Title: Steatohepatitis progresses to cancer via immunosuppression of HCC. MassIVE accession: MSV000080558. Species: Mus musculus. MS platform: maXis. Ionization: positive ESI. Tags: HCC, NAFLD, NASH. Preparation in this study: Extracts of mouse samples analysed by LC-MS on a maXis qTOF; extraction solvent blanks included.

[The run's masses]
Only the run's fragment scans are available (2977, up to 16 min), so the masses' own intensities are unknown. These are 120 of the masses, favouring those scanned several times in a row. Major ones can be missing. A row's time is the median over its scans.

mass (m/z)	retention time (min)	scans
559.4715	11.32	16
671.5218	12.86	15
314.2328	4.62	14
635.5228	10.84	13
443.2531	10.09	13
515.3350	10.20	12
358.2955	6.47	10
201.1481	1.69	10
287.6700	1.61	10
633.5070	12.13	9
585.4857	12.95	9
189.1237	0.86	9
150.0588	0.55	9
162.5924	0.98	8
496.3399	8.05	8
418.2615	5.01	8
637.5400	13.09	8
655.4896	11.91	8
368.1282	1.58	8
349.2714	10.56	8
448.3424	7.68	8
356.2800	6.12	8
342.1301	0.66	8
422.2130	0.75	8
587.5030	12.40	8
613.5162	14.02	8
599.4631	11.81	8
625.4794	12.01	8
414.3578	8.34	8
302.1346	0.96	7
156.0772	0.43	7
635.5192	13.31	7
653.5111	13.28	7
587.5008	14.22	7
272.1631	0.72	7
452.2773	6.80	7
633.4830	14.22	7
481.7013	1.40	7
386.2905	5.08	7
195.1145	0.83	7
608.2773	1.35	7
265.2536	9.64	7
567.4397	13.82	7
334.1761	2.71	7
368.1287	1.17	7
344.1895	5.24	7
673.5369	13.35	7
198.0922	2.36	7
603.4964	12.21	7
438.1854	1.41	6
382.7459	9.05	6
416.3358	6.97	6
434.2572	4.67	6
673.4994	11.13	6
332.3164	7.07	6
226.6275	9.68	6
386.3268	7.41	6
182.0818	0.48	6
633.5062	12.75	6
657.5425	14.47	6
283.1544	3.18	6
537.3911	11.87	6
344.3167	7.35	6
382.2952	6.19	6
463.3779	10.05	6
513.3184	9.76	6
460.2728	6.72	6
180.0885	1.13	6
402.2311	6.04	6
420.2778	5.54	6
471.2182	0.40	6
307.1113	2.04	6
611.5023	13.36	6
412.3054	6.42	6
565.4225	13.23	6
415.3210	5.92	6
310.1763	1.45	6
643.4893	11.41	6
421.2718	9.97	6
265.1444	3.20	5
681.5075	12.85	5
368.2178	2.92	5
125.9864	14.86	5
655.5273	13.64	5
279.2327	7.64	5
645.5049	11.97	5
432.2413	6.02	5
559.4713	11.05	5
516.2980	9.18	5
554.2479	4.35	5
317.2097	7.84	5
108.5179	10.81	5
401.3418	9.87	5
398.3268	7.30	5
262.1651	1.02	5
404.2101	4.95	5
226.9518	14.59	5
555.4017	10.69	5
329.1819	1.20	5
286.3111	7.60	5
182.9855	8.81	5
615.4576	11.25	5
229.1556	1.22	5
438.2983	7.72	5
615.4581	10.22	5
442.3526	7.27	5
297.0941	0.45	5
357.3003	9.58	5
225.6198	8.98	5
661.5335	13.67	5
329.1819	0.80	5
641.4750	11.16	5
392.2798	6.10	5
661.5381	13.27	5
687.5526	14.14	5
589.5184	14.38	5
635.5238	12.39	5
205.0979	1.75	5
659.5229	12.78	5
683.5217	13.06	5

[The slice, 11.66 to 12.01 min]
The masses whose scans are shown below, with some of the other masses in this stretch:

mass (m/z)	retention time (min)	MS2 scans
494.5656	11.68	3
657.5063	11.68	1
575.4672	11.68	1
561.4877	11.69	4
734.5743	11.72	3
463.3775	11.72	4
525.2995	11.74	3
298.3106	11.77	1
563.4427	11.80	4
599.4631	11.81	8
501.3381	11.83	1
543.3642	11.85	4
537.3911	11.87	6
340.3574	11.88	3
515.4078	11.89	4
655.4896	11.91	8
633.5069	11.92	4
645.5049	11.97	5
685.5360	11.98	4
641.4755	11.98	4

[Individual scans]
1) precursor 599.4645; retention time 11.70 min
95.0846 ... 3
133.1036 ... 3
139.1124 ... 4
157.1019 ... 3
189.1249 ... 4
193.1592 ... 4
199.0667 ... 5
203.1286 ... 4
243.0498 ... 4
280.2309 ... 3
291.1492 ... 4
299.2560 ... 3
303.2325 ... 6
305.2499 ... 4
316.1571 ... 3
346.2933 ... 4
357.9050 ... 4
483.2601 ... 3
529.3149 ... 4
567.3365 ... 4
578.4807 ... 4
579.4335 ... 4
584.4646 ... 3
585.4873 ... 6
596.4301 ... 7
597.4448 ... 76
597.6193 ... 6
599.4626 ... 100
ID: Candidate ion formulas, none certain: C33H63N2O7+ 0.38.

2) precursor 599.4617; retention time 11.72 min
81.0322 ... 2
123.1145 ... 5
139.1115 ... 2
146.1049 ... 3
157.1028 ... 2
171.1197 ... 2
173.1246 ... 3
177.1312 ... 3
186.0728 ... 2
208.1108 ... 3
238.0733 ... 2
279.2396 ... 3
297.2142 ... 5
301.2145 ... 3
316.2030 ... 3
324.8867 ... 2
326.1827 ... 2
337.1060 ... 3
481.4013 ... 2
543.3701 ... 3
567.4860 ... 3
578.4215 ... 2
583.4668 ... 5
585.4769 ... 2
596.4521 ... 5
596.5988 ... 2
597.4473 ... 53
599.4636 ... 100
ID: Best ion formula, uncertain: C36H64NaO5+. This ion alone may not settle the call.

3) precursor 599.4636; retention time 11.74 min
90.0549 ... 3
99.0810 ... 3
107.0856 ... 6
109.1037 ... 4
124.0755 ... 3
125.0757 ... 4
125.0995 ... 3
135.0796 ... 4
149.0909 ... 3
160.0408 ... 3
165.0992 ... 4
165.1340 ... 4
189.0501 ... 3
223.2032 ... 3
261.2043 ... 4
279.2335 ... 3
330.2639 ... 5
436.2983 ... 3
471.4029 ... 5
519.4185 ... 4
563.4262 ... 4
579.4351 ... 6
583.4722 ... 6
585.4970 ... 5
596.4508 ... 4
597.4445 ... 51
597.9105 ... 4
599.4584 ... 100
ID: Low-mass fragments fit 107.0856 C8H11+, 99.0810 C6H11O+, 90.0549 C3H8NO2+.

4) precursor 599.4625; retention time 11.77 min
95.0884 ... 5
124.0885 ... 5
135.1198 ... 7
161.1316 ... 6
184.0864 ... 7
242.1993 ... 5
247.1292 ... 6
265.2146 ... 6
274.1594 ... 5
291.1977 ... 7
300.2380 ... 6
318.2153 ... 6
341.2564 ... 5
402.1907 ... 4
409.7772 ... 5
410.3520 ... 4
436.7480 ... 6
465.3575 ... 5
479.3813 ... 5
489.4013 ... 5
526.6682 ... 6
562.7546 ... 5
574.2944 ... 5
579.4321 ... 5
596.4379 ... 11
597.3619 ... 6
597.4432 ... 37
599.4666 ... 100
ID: Best ion formula, uncertain: C38H63O5+. This scan alone may not settle the call.

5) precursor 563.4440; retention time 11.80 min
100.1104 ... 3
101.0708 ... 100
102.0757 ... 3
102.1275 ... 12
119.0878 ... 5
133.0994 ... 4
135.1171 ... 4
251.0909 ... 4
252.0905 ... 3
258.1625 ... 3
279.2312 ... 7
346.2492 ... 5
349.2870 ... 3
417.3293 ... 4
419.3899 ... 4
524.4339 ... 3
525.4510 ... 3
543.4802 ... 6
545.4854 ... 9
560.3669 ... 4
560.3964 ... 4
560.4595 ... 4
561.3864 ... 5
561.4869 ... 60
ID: Low-mass fragments fit 102.1275 C6H16N+, 101.0708 C4H9N2O+.

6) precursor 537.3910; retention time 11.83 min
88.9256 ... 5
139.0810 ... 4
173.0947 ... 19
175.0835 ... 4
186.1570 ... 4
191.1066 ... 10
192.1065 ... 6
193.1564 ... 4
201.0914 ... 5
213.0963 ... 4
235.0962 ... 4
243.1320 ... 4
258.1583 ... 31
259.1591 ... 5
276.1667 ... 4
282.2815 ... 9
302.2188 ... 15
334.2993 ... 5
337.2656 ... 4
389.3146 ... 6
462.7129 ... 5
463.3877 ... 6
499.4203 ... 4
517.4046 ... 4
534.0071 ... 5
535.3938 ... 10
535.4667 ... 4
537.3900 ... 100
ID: Best ion formula, uncertain: C33H54NaO4+. This ion alone may not settle the call.

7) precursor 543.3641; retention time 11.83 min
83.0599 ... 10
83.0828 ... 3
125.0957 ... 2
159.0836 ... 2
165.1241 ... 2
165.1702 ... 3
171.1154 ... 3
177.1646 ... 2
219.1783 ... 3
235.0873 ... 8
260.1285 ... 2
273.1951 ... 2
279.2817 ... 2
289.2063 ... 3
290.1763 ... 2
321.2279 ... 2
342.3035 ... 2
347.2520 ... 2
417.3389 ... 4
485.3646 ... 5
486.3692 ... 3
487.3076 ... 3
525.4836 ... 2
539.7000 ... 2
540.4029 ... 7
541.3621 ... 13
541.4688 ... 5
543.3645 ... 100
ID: Best ion formula, uncertain: C31H52NaO6+. This scan alone may not settle the call.

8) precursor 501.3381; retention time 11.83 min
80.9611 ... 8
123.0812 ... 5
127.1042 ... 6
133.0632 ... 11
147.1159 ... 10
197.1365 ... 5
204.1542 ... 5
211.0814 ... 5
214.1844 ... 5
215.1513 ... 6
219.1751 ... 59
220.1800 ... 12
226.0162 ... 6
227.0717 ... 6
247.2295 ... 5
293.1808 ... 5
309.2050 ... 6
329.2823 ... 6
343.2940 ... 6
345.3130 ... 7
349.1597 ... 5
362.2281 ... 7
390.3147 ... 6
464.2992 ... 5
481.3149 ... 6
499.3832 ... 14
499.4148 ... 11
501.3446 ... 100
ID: Low-mass fragments fit 123.0812 C8H11O+.

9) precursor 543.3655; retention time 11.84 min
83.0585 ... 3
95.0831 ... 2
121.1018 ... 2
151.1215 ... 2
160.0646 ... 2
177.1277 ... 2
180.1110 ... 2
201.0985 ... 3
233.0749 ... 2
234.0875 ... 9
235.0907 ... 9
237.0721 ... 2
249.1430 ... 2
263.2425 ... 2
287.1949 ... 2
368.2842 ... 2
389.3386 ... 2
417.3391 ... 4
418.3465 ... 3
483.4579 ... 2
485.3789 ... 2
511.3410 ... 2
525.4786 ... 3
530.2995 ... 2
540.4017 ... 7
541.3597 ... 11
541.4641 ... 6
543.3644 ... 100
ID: Best ion formula, uncertain: C31H52NaO6+. This scan alone may not settle the call.

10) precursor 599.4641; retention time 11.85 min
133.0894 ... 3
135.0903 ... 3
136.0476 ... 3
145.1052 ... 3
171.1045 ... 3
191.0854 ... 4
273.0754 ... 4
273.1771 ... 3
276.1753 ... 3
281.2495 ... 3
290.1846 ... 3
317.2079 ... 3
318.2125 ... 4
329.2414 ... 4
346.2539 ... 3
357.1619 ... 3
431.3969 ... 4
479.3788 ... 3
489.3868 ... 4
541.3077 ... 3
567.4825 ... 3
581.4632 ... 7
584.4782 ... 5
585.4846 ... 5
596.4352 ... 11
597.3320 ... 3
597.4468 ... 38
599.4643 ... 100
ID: Best ion formula, uncertain: C36H64NaO5+. This ion alone may not settle the call.

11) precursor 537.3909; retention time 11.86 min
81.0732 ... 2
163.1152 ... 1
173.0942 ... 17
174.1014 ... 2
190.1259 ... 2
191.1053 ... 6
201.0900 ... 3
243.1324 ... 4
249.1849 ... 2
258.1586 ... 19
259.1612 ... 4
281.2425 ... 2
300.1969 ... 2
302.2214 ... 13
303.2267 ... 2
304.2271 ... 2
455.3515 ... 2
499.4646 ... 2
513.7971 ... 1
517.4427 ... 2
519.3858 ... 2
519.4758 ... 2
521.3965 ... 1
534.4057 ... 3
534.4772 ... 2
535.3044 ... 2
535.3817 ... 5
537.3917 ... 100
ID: Best ion formula, uncertain: C33H54NaO4+. This ion alone may not settle the call.
Assigned peaks:
- 173.0942 = C10H14NaO+
- 191.1053 = C10H16NaO2+
- 249.1849 = C16H25O2+
- 258.1586 = C15H23NaO2+•
- 537.3917 = precursor

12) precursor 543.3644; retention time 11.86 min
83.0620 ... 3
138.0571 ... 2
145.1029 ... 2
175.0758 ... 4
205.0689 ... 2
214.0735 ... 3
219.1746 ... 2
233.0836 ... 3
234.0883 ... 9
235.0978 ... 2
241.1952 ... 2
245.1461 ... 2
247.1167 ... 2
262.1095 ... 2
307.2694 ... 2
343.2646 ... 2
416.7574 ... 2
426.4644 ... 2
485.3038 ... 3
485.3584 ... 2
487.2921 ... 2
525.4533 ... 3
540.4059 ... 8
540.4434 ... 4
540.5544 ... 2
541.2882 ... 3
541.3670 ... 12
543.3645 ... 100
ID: Best ion formula, uncertain: C31H52NaO6+. This scan alone may not settle the call.

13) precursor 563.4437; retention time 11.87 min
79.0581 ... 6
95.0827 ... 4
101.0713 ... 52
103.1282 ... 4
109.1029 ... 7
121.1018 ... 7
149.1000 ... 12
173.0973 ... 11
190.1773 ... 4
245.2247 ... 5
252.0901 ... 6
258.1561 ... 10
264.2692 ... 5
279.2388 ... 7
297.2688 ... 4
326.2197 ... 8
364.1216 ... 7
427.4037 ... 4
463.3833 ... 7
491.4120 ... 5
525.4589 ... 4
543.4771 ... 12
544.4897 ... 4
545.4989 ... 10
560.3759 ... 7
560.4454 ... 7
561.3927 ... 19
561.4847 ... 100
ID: Low-mass fragments fit 121.1018 C9H13+, 101.0713 C4H9N2O+.

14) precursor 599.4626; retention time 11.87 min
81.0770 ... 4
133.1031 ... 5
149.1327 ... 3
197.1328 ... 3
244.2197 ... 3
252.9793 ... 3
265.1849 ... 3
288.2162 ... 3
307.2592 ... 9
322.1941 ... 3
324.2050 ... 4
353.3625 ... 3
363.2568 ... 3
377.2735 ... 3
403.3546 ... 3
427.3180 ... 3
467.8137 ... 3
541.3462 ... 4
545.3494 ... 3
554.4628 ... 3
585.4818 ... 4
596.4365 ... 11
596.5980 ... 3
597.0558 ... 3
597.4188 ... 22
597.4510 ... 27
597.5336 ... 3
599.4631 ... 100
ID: Best ion formula, uncertain: C36H64NaO5+. This ion alone may not settle the call.

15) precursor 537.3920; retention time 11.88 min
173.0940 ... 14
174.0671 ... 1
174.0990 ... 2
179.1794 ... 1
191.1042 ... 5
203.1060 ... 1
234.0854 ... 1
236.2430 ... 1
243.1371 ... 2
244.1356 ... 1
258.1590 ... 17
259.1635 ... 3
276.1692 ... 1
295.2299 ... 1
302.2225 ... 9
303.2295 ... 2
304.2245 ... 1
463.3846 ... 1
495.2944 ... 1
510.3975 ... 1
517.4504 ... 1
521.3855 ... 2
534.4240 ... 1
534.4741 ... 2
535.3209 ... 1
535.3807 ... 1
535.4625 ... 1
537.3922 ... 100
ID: Best ion formula, uncertain: C33H54NaO4+. This ion alone may not settle the call.
Assigned peaks:
- 173.0940 = C10H14NaO+
- 191.1042 = C10H16NaO2+
- 203.1060 = C13H15O2+
- 258.1590 = C15H23NaO2+•
- 303.2295 = C18H32NaO2+
- 537.3922 = precursor

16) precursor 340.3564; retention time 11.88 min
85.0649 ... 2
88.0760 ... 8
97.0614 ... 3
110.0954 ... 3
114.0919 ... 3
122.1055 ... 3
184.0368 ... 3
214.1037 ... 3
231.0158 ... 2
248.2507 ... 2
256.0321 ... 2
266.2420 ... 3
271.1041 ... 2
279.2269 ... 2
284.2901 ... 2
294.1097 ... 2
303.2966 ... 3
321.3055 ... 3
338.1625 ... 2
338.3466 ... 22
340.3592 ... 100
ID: Composition C22H46NO+; not identified further. This scan alone may not settle the call.

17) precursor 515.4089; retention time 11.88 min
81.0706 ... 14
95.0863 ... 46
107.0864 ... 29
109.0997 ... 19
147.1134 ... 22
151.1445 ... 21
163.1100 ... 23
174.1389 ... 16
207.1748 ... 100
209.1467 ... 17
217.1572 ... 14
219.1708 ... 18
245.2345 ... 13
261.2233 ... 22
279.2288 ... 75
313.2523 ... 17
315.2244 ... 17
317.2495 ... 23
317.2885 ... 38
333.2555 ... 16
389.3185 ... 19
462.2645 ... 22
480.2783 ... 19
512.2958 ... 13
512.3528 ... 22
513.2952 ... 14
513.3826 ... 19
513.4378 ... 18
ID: Best ion formula, uncertain: C33H55O4+. Much of the strong signal is not assigned to this ion.

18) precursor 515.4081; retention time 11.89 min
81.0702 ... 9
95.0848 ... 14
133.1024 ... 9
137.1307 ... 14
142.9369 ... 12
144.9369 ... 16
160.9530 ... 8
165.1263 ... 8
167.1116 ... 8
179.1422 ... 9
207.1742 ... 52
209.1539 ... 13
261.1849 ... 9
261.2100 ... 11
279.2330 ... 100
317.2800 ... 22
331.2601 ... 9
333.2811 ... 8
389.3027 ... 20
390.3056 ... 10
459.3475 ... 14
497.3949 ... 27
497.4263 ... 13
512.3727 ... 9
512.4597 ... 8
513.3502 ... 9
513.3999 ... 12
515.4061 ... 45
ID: Best ion formula, uncertain: C33H55O4+.
Assigned peaks:
- 81.0702 = C6H9+
- 95.0848 = C7H11+
- 133.1024 = C10H13+
- 179.1422 = C12H19O+
- 207.1742 = C14H23O+
- 209.1539 = C13H21O2+
- 261.1849 = C17H25O2+
- 279.2330 = C18H31O2+
- 333.2811 = C22H37O2+ (loss of C11H18O2)
- 389.3027 = C25H41O3+ (loss of C8H14O)
- 459.3475 = C29H47O4+ (loss of C4H8)

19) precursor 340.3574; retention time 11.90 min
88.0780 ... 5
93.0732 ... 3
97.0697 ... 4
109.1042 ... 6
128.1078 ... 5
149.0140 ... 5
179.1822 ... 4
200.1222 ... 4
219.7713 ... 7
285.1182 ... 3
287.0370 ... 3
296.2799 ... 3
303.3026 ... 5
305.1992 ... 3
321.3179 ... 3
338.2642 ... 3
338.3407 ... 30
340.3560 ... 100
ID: Best ion formula, uncertain: C22H46NO+.

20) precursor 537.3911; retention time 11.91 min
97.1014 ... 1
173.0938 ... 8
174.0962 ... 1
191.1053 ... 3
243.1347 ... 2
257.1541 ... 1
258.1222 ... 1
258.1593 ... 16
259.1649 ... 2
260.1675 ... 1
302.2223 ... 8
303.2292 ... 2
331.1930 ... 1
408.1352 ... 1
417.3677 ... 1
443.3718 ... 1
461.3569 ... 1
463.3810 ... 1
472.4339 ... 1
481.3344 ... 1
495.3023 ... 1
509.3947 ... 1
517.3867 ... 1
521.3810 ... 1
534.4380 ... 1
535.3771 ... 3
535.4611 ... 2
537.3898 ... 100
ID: Best ion formula, uncertain: C33H54NaO4+. This ion alone may not settle the call.
Assigned peaks:
- 97.1014 = C7H13+
- 173.0938 = C10H14NaO+
- 191.1053 = C10H16NaO2+
- 243.1347 = C14H20NaO2+
- 257.1541 = C17H21O2+
- 258.1593 = C15H23NaO2+•
- 303.2292 = C18H32NaO2+
- 331.1930 = C20H27O4+
- 463.3810 = C29H51O4+ (loss of C4H3Na)
- 509.3947 = C32H54NaO3+ (loss of CO)
- 537.3898 = precursor

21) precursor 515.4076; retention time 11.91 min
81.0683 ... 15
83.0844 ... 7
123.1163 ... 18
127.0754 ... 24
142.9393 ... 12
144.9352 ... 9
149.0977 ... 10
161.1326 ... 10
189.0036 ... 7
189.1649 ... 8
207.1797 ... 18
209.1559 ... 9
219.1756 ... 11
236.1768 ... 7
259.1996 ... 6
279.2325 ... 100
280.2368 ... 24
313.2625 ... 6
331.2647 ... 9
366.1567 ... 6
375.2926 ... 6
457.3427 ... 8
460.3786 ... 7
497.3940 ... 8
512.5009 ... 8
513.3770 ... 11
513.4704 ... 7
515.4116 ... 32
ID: Best ion formula, uncertain: C33H55O4+. This scan alone may not settle the call.
Assigned peaks:
- 123.1163 = C9H15+
- 127.0754 = C7H11O2+
- 161.1326 = C12H17+
- 189.1649 = C14H21+
- 219.1756 = C15H23O+
- 279.2325 = C18H31O2+
- 331.2647 = C22H35O2+ (loss of C11H20O2)
- 515.4116 = precursor

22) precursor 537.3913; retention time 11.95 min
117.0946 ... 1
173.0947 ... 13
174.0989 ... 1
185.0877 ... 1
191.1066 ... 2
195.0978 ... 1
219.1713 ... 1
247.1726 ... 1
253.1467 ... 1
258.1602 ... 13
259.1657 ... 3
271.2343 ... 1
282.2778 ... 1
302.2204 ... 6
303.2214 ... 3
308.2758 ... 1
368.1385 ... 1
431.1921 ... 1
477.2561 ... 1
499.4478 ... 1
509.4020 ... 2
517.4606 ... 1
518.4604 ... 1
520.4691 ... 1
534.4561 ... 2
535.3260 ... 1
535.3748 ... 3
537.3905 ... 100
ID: Best ion formula, uncertain: C33H54NaO4+. This ion alone may not settle the call.
Assigned peaks:
- 173.0947 = C10H14NaO+
- 191.1066 = C12H15O2+
- 219.1713 = C13H24NaO+
- 537.3905 = precursor

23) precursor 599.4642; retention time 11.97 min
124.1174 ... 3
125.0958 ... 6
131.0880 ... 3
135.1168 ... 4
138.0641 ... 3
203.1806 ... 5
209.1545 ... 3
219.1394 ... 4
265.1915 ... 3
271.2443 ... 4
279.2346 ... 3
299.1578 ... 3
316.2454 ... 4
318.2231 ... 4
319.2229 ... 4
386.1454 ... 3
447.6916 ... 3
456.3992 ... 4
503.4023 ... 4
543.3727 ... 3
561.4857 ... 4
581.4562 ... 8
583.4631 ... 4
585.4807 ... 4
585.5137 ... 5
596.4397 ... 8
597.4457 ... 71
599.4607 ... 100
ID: Best ion formula, uncertain: C36H64NaO5+. This ion alone may not settle the call.

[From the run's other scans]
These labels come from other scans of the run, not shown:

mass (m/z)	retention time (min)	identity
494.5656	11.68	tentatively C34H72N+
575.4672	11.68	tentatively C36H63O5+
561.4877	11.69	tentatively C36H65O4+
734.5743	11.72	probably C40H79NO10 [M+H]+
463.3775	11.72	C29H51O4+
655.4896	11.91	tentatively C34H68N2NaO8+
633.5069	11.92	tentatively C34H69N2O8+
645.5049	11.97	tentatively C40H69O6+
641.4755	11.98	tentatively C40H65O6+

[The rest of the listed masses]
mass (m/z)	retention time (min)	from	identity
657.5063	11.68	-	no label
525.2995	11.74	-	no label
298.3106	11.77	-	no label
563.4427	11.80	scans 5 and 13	no label
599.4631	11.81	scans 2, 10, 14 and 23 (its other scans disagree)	tentatively C36H64NaO5+
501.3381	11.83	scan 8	no label
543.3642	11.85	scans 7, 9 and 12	tentatively C31H52NaO6+
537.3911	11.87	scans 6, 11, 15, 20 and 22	tentatively C33H54NaO4+
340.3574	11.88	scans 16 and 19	probably C22H46NO+
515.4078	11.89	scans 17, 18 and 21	tentatively C33H55O4+ (the spectrum may be mixed)
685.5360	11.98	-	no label